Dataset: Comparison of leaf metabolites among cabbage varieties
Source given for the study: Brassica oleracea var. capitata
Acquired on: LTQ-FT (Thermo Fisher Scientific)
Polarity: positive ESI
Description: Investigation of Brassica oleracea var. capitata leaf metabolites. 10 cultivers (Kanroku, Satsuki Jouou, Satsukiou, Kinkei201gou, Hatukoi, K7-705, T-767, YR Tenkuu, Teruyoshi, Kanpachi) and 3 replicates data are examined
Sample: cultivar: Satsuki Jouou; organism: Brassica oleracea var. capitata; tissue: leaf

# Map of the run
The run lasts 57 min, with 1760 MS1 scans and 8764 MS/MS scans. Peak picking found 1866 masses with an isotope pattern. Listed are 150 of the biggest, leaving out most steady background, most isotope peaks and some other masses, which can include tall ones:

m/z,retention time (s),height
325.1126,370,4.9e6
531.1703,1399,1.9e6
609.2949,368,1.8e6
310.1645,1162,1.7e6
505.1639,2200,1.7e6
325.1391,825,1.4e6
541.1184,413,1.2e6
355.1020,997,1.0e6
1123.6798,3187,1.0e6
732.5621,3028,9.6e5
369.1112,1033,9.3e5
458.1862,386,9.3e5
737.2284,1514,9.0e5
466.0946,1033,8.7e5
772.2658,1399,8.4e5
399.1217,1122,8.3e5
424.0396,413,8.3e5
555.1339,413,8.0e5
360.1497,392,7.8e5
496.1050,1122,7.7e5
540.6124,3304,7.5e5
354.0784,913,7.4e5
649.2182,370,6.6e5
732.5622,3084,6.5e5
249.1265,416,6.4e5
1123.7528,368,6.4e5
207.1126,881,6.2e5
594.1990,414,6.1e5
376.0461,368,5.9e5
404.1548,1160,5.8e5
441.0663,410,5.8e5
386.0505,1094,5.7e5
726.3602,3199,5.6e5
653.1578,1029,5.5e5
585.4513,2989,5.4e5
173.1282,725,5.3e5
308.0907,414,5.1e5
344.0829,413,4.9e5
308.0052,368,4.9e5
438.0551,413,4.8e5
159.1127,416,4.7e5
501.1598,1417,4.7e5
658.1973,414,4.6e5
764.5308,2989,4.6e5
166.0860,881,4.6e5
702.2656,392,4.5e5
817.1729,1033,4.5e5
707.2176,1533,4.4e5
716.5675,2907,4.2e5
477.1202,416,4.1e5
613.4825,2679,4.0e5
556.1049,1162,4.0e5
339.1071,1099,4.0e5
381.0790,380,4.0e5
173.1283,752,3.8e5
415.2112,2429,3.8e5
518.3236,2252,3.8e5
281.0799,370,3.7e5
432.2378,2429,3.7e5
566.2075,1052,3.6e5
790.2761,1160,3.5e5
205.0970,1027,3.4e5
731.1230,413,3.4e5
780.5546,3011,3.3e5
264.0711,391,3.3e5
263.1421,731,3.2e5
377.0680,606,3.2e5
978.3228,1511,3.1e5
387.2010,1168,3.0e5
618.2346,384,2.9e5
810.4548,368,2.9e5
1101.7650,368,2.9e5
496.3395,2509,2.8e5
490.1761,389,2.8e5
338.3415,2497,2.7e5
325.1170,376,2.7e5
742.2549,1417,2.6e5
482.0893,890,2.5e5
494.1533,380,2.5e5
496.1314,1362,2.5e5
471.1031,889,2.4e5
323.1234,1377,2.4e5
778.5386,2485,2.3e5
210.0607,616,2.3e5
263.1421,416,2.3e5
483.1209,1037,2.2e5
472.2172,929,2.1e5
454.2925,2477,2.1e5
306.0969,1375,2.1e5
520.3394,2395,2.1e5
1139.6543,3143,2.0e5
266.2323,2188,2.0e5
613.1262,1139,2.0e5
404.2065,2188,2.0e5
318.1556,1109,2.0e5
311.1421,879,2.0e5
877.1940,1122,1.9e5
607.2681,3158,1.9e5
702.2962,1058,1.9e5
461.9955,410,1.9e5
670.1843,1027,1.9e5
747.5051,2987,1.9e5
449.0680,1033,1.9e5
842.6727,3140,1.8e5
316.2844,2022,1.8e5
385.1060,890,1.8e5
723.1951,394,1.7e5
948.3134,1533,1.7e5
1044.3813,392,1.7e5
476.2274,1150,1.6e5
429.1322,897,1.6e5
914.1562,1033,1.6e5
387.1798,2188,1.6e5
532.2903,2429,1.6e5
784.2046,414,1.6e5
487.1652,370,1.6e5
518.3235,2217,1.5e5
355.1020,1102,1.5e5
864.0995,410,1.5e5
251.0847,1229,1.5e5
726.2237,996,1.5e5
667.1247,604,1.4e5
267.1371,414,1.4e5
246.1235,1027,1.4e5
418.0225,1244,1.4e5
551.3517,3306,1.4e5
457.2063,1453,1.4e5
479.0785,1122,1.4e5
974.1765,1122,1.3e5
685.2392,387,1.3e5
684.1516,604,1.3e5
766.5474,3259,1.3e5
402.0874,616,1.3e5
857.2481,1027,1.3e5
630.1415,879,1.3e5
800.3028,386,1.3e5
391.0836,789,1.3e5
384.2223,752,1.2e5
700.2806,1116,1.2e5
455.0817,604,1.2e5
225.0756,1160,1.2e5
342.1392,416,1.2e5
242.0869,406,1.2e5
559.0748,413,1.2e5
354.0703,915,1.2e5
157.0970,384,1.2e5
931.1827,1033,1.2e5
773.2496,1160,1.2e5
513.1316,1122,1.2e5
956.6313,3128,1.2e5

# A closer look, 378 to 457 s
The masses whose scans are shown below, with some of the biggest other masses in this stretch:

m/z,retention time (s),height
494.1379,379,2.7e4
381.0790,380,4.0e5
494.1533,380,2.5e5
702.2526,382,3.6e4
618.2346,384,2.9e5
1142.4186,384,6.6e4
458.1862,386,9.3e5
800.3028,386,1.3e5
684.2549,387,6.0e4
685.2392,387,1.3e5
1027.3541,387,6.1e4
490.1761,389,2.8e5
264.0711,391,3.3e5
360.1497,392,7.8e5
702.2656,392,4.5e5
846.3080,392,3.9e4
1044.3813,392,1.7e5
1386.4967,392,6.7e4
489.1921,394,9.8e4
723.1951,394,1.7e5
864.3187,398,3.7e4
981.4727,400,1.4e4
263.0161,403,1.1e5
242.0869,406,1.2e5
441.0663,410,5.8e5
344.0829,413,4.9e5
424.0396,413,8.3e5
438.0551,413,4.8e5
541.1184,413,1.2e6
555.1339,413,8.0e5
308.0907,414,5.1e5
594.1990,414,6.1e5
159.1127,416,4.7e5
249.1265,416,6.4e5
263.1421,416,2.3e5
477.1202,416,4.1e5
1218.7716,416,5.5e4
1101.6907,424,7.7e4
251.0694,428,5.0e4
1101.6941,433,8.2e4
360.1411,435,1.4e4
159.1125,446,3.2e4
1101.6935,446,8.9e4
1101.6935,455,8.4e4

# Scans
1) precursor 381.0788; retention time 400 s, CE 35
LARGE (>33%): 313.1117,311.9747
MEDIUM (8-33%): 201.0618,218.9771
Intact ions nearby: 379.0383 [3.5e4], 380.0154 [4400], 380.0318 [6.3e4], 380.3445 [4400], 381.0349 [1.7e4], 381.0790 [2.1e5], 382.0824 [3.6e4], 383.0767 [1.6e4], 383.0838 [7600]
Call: Reads as inorganic or metal-containing ion. A better scan would help confirm this. Confidence 0.78.

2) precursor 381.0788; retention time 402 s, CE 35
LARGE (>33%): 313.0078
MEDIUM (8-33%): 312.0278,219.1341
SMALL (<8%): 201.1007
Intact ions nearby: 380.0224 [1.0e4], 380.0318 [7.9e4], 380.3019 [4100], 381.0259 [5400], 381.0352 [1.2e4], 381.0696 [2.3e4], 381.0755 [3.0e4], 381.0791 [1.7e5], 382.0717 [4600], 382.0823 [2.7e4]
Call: Reads as inorganic or metal-containing ion. A better scan would help confirm this. Confidence 0.78.

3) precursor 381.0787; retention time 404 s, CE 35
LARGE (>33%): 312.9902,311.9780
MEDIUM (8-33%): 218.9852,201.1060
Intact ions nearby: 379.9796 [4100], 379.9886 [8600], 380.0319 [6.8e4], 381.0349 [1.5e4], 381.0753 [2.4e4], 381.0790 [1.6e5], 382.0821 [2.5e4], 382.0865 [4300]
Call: Reads as inorganic or metal-containing ion. A better scan would help confirm this. Confidence 0.78.

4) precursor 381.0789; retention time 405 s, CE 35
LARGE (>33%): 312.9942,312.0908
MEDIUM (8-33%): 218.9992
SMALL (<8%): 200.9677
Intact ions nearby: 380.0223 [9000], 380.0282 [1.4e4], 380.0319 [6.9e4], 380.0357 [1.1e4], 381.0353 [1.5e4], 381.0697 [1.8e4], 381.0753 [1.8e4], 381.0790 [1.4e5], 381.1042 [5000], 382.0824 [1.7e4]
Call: Reads as inorganic or metal-containing ion. A better scan would help confirm this. Confidence 0.78.

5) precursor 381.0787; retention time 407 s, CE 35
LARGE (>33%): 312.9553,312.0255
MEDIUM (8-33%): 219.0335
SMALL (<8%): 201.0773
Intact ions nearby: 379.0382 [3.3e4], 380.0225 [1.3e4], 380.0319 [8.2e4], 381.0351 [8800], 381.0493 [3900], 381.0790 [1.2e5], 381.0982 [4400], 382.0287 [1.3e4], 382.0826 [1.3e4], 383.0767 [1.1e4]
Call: Reads as inorganic or metal-containing ion. A better scan would help confirm this. Confidence 0.78.

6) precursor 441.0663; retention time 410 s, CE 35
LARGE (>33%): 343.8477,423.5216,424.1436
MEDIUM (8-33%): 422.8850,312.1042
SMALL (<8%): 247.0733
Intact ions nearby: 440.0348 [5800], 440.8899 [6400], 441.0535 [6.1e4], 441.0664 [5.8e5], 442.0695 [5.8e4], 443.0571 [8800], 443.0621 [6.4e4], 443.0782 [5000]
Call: Reads as inorganic or metal-containing ion. Confidence 0.65.

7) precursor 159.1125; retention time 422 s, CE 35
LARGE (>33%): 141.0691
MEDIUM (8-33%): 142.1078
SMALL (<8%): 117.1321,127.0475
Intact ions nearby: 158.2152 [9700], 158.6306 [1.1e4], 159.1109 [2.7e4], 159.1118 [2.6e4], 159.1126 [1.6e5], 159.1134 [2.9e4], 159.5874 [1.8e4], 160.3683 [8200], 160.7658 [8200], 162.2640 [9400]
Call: The ion is C7H15N2O2+. A better scan would help confirm this. Some main peaks are unassigned, so the spectrum may be mixed.

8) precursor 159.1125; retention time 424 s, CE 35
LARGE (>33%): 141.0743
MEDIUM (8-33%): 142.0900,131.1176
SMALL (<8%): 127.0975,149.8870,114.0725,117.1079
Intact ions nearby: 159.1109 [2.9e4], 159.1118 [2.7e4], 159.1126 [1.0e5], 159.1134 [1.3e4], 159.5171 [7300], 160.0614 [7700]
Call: The ion is C7H15N2O2+. A better scan would help confirm this. Some main peaks are unassigned, so the spectrum may be mixed.

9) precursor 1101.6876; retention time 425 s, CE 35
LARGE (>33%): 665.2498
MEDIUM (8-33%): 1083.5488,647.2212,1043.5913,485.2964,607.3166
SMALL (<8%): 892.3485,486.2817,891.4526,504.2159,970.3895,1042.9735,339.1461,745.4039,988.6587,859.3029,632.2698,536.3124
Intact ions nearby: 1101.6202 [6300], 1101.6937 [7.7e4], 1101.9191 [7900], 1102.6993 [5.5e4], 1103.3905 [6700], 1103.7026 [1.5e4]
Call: Tentatively Aureobasidin A, CCC(C)C1NC(=O)C2CCCN2C(=O)C(Cc2ccccc2)N(C)C(=O)C(Cc2ccccc2)NC(=O)C(C(C)C)N(C)C(=O)C(C(C)CC)OC(=O)C(C(C)(C)O)N(C)C(=O)C(CC(C)C)NC(=O)C(C(C)C)N(C)C1=O or a related isomer (C60H92N8O11, [M+H]+). A better scan would help confirm this. Confidence 0.52.
Assigned peaks:
891.4526 C45H63N8O11+
665.2498 C33H37N4O11+

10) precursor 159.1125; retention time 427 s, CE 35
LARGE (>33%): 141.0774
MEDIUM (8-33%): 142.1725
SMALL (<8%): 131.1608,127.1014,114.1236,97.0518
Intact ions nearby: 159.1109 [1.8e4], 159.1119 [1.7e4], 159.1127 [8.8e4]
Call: C7H15N2O2+; most likely C7H14N2O2 as [M+H]+. No structure assigned. A better scan would help confirm this. Confidence 0.86.

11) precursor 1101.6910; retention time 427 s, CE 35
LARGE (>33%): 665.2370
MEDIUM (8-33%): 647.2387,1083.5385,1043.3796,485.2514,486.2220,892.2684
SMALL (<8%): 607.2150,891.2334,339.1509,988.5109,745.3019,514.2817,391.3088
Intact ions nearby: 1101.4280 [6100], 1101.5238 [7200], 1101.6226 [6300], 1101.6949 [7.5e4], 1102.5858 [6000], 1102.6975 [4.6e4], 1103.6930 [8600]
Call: Tentatively Aureobasidin A, CCC(C)C1NC(=O)C2CCCN2C(=O)C(Cc2ccccc2)N(C)C(=O)C(Cc2ccccc2)NC(=O)C(C(C)C)N(C)C(=O)C(C(C)CC)OC(=O)C(C(C)(C)O)N(C)C(=O)C(CC(C)C)NC(=O)C(C(C)C)N(C)C1=O or a related isomer (C60H92N8O11, [M+H]+). A better scan would help confirm this. Confidence 0.52.
Assigned peaks:
665.2370 C30H33N8O10+

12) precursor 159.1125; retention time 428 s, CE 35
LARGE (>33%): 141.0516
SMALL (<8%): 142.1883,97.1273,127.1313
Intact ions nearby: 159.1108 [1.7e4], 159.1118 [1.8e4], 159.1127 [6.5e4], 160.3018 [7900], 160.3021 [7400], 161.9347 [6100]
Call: The ion is C7H15N2O2+. A better scan would help confirm this. Some main peaks are unassigned, so the spectrum may be mixed.

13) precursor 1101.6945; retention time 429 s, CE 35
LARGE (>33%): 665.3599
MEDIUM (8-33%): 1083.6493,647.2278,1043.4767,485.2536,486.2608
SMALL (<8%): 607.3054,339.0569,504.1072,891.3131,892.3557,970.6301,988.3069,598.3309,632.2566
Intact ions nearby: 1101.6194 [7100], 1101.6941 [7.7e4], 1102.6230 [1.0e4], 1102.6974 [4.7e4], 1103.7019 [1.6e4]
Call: Tentatively Aureobasidin A, CCC(C)C1NC(=O)C2CCCN2C(=O)C(Cc2ccccc2)N(C)C(=O)C(Cc2ccccc2)NC(=O)C(C(C)C)N(C)C(=O)C(C(C)CC)OC(=O)C(C(C)(C)O)N(C)C(=O)C(CC(C)C)NC(=O)C(C(C)C)N(C)C1=O or a related isomer (C60H92N8O11, [M+H]+). A better scan would help confirm this. Confidence 0.52.
Assigned peaks:
647.2278 C34H35N2O11+

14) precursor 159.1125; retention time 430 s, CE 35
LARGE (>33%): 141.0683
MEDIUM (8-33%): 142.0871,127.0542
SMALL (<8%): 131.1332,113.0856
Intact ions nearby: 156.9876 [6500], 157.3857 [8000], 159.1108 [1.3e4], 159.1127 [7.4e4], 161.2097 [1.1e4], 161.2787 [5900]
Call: The ion is C7H15N2O2+. A better scan would help confirm this. Some main peaks are unassigned, so the spectrum may be mixed.

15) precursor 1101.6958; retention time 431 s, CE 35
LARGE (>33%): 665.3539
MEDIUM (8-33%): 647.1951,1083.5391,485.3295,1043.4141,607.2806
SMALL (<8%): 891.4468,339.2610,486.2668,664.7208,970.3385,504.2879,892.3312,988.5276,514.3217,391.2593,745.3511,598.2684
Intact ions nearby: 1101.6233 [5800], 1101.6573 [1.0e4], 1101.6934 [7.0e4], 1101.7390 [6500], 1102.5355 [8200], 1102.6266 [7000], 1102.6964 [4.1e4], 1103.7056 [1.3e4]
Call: Tentatively Aureobasidin A, CCC(C)C1NC(=O)C2CCCN2C(=O)C(Cc2ccccc2)N(C)C(=O)C(Cc2ccccc2)NC(=O)C(C(C)C)N(C)C(=O)C(C(C)CC)OC(=O)C(C(C)(C)O)N(C)C(=O)C(CC(C)C)NC(=O)C(C(C)C)N(C)C1=O or a related isomer (C60H92N8O11, [M+H]+). Confidence 0.52.
Assigned peaks:
647.1951 C32H31N4O11+
Chance of each structure for C60H92N8O11 [M+H]+:
Aureobasidin A, CCC(C)C1NC(=O)C2CCCN2C(=O)C(Cc2ccccc2)N(C)C(=O)C(Cc2ccccc2)NC(=O)C(C(C)C)N(C)C(=O)C(C(C)CC)OC(=O)C(C(C)(C)O)N(C)C(=O)C(CC(C)C)NC(=O)C(C(C)C)N(C)C1=O, p=0.32
not listed, p=0.68

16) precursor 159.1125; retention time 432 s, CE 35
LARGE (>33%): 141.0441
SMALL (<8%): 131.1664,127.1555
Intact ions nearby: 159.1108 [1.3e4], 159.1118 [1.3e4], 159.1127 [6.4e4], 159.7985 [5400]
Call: The ion is C7H15N2O2+. A better scan would help confirm this. Some main peaks are unassigned, so the spectrum may be mixed.

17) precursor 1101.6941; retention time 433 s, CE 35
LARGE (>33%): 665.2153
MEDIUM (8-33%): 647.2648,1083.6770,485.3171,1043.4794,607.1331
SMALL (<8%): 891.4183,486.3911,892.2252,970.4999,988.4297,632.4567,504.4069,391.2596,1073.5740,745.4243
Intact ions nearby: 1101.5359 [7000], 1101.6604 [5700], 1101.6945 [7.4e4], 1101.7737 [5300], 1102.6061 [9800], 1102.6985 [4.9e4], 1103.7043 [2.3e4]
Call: Tentatively Aureobasidin A, CCC(C)C1NC(=O)C2CCCN2C(=O)C(Cc2ccccc2)N(C)C(=O)C(Cc2ccccc2)NC(=O)C(C(C)C)N(C)C(=O)C(C(C)CC)OC(=O)C(C(C)(C)O)N(C)C(=O)C(CC(C)C)NC(=O)C(C(C)C)N(C)C1=O or a related isomer (C60H92N8O11, [M+H]+). A better scan would help confirm this. Confidence 0.52.
Assigned peaks:
1083.6770 C60H91N8O10+ loss of H2O
665.2153 C31H33N6O11+

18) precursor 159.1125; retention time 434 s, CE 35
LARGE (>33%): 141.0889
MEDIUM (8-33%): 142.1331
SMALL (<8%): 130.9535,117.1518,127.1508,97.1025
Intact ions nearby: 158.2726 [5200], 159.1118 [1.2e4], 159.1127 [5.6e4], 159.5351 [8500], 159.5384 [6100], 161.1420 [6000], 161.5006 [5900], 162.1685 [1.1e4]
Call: The ion is C7H15N2O2+. A better scan would help confirm this. Some main peaks are unassigned, so the spectrum may be mixed.

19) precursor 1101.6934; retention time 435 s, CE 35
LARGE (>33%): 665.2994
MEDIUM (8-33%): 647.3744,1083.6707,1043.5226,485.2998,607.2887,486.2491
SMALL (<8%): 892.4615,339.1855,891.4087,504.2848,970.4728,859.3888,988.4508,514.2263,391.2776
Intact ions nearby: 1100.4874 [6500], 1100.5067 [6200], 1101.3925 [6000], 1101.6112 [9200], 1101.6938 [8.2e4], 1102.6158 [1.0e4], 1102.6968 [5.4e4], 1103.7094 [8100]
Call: Tentatively Aureobasidin A, CCC(C)C1NC(=O)C2CCCN2C(=O)C(Cc2ccccc2)N(C)C(=O)C(Cc2ccccc2)NC(=O)C(C(C)C)N(C)C(=O)C(C(C)CC)OC(=O)C(C(C)(C)O)N(C)C(=O)C(CC(C)C)NC(=O)C(C(C)C)N(C)C1=O or a related isomer (C60H92N8O11, [M+H]+). A better scan would help confirm this. Confidence 0.52.

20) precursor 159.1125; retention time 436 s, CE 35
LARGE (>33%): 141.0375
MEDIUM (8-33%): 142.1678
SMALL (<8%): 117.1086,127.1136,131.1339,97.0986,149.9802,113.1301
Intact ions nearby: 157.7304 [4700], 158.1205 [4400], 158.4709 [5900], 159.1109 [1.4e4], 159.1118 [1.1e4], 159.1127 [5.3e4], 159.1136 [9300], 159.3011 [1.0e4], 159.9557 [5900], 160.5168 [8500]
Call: The ion is C7H15N2O2+. A better scan would help confirm this. Some main peaks are unassigned, so the spectrum may be mixed.

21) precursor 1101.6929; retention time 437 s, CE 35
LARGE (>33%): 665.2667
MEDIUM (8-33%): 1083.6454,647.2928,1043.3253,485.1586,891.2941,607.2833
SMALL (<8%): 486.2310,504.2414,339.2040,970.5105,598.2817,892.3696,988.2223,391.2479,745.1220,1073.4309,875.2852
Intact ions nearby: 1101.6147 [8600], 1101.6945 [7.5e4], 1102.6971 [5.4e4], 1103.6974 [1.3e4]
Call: Tentatively Aureobasidin A, CCC(C)C1NC(=O)C2CCCN2C(=O)C(Cc2ccccc2)N(C)C(=O)C(Cc2ccccc2)NC(=O)C(C(C)C)N(C)C(=O)C(C(C)CC)OC(=O)C(C(C)(C)O)N(C)C(=O)C(CC(C)C)NC(=O)C(C(C)C)N(C)C1=O or a related isomer (C60H92N8O11, [M+H]+). A better scan would help confirm this. Confidence 0.52.

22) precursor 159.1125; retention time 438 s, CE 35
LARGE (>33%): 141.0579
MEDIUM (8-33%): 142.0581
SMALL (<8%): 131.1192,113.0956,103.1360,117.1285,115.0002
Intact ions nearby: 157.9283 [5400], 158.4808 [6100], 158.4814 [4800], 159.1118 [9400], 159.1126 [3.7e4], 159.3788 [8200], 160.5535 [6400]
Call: The ion is C7H15N2O2+. A better scan would help confirm this. Some main peaks are unassigned, so the spectrum may be mixed.

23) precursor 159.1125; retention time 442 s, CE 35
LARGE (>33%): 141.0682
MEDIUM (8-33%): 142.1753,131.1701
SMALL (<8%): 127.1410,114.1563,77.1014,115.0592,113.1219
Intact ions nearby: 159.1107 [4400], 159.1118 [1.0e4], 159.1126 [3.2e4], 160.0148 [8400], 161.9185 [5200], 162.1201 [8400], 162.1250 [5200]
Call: The ion is C7H15N2O2+. A better scan would help confirm this. Some main peaks are unassigned, so the spectrum may be mixed.

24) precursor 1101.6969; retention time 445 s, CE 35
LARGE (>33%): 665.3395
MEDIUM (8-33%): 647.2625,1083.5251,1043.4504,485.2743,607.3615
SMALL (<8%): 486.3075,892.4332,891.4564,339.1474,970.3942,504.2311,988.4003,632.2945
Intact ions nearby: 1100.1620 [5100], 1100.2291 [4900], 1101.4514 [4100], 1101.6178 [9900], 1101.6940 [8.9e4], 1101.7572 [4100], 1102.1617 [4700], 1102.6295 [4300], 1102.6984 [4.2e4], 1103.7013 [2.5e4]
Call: Tentatively Aureobasidin A, CCC(C)C1NC(=O)C2CCCN2C(=O)C(Cc2ccccc2)N(C)C(=O)C(Cc2ccccc2)NC(=O)C(C(C)C)N(C)C(=O)C(C(C)CC)OC(=O)C(C(C)(C)O)N(C)C(=O)C(CC(C)C)NC(=O)C(C(C)C)N(C)C1=O or a related isomer (C60H92N8O11, [M+H]+). Confidence 0.56.
Assigned peaks:
891.4564 C45H63N8O11+

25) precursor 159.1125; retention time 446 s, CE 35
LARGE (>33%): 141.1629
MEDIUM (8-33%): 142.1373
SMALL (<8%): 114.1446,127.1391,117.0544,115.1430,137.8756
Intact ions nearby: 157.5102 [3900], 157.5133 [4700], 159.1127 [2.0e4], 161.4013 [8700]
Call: The ion is C7H15N2O2+. A better scan would help confirm this. Some main peaks are unassigned, so the spectrum may be mixed.

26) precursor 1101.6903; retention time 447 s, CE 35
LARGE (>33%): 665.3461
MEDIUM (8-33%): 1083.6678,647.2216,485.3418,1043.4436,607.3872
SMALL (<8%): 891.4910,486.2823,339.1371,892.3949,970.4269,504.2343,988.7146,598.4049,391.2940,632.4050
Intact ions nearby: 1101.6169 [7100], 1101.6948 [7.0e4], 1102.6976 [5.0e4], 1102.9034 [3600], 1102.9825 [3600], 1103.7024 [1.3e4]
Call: Tentatively Aureobasidin A, CCC(C)C1NC(=O)C2CCCN2C(=O)C(Cc2ccccc2)N(C)C(=O)C(Cc2ccccc2)NC(=O)C(C(C)C)N(C)C(=O)C(C(C)CC)OC(=O)C(C(C)(C)O)N(C)C(=O)C(CC(C)C)NC(=O)C(C(C)C)N(C)C1=O or a related isomer (C60H92N8O11, [M+H]+). A better scan would help confirm this. Confidence 0.52.

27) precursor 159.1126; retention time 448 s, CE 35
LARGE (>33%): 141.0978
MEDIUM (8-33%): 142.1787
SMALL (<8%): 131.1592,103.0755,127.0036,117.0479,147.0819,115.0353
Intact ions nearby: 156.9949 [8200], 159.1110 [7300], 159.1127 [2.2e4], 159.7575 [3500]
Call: The ion is C7H15N2O2+. A better scan would help confirm this. Some main peaks are unassigned, so the spectrum may be mixed.

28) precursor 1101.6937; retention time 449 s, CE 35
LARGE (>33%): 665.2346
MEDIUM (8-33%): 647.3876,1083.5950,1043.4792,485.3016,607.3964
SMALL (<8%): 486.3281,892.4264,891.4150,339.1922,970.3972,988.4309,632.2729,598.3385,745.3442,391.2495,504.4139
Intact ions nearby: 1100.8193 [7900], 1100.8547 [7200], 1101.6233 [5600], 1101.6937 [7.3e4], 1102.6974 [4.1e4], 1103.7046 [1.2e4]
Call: Tentatively Aureobasidin A, CCC(C)C1NC(=O)C2CCCN2C(=O)C(Cc2ccccc2)N(C)C(=O)C(Cc2ccccc2)NC(=O)C(C(C)C)N(C)C(=O)C(C(C)CC)OC(=O)C(C(C)(C)O)N(C)C(=O)C(CC(C)C)NC(=O)C(C(C)C)N(C)C1=O or a related isomer (C60H92N8O11, [M+H]+). Confidence 0.56.
Assigned peaks:
665.2346 C30H33N8O10+

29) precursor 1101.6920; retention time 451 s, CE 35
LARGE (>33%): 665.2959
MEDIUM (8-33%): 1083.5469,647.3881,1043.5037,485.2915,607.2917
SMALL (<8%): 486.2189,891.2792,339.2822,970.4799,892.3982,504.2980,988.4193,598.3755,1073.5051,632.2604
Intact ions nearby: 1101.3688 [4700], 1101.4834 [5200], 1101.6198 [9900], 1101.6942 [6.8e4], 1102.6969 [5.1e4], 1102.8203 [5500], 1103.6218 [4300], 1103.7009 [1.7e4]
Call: Tentatively Aureobasidin A, CCC(C)C1NC(=O)C2CCCN2C(=O)C(Cc2ccccc2)N(C)C(=O)C(Cc2ccccc2)NC(=O)C(C(C)C)N(C)C(=O)C(C(C)CC)OC(=O)C(C(C)(C)O)N(C)C(=O)C(CC(C)C)NC(=O)C(C(C)C)N(C)C1=O or a related isomer (C60H92N8O11, [M+H]+). Confidence 0.56.

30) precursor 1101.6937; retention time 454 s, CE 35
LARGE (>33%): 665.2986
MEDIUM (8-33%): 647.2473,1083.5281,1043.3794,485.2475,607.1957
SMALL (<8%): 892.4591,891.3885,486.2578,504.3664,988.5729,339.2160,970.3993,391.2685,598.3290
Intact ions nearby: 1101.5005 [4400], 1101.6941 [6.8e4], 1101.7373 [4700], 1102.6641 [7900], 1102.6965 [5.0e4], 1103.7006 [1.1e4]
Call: Tentatively Aureobasidin A, CCC(C)C1NC(=O)C2CCCN2C(=O)C(Cc2ccccc2)N(C)C(=O)C(Cc2ccccc2)NC(=O)C(C(C)C)N(C)C(=O)C(C(C)CC)OC(=O)C(C(C)(C)O)N(C)C(=O)C(CC(C)C)NC(=O)C(C(C)C)N(C)C1=O or a related isomer (C60H92N8O11, [M+H]+). A better scan would help confirm this. Confidence 0.52.
Assigned peaks:
988.5729 C53H78N7O11+
607.1957 C31H31N2O11+

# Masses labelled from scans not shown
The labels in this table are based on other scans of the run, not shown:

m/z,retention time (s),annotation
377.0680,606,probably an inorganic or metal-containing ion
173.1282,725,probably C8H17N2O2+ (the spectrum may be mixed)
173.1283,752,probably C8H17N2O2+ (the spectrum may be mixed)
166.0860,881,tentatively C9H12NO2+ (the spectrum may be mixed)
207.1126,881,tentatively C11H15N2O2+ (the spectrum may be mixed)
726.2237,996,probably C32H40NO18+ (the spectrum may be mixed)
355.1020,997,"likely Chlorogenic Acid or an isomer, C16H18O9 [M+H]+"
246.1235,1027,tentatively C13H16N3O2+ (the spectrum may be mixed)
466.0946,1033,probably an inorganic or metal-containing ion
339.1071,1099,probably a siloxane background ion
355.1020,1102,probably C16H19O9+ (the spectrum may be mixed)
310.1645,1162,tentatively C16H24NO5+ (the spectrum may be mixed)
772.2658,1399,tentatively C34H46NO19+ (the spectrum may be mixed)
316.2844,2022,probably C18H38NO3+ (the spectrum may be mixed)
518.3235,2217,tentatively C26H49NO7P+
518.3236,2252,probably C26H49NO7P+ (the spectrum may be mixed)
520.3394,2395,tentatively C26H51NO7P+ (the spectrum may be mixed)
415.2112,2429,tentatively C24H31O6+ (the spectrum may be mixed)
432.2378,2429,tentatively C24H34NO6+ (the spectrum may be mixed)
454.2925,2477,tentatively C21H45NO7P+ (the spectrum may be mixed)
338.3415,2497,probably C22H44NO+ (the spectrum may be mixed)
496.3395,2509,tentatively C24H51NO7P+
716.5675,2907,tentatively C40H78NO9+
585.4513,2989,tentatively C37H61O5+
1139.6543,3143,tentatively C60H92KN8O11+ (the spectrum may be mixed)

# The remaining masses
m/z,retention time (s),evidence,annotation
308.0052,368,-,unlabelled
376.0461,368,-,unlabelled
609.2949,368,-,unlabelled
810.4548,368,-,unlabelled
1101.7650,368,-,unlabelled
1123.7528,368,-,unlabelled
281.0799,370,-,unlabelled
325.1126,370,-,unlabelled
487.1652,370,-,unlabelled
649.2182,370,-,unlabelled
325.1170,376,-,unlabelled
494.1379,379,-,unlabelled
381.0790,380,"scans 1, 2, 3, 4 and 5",probably an inorganic or metal-containing ion
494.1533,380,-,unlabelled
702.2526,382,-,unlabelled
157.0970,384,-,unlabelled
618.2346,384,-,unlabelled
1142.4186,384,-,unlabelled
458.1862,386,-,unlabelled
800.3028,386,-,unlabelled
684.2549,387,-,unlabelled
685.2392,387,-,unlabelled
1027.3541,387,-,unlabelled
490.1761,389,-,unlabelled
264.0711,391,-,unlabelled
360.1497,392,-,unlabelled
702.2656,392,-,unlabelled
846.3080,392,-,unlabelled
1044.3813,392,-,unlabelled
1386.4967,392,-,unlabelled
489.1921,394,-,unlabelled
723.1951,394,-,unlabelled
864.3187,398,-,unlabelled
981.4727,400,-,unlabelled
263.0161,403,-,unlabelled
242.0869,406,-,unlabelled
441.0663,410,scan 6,probably an inorganic or metal-containing ion
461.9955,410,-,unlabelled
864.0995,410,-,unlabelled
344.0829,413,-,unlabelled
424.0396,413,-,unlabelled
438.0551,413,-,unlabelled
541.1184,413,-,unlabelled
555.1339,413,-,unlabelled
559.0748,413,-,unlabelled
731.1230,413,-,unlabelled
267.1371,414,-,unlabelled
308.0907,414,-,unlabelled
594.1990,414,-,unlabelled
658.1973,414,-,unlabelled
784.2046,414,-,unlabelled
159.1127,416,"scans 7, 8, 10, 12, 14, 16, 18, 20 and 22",probably C7H14N2O2 [M+H]+
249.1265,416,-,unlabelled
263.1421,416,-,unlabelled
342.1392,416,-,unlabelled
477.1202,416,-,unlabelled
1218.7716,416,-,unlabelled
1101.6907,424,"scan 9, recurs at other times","tentatively Aureobasidin A or an isomer, C60H92N8O11 [M+H]+ (perhaps background, or a peak's tail)"
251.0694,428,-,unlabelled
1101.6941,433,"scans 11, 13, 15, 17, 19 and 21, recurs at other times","tentatively Aureobasidin A or an isomer, C60H92N8O11 [M+H]+ (perhaps background, or a peak's tail)"
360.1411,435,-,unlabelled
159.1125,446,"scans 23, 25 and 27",probably C7H15N2O2+ (the spectrum may be mixed)
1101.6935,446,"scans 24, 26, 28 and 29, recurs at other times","tentatively Aureobasidin A or an isomer, C60H92N8O11 [M+H]+ (perhaps background, or a peak's tail)"
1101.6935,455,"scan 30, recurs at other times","tentatively Aureobasidin A or an isomer, C60H92N8O11 [M+H]+ (perhaps background, or a peak's tail)"
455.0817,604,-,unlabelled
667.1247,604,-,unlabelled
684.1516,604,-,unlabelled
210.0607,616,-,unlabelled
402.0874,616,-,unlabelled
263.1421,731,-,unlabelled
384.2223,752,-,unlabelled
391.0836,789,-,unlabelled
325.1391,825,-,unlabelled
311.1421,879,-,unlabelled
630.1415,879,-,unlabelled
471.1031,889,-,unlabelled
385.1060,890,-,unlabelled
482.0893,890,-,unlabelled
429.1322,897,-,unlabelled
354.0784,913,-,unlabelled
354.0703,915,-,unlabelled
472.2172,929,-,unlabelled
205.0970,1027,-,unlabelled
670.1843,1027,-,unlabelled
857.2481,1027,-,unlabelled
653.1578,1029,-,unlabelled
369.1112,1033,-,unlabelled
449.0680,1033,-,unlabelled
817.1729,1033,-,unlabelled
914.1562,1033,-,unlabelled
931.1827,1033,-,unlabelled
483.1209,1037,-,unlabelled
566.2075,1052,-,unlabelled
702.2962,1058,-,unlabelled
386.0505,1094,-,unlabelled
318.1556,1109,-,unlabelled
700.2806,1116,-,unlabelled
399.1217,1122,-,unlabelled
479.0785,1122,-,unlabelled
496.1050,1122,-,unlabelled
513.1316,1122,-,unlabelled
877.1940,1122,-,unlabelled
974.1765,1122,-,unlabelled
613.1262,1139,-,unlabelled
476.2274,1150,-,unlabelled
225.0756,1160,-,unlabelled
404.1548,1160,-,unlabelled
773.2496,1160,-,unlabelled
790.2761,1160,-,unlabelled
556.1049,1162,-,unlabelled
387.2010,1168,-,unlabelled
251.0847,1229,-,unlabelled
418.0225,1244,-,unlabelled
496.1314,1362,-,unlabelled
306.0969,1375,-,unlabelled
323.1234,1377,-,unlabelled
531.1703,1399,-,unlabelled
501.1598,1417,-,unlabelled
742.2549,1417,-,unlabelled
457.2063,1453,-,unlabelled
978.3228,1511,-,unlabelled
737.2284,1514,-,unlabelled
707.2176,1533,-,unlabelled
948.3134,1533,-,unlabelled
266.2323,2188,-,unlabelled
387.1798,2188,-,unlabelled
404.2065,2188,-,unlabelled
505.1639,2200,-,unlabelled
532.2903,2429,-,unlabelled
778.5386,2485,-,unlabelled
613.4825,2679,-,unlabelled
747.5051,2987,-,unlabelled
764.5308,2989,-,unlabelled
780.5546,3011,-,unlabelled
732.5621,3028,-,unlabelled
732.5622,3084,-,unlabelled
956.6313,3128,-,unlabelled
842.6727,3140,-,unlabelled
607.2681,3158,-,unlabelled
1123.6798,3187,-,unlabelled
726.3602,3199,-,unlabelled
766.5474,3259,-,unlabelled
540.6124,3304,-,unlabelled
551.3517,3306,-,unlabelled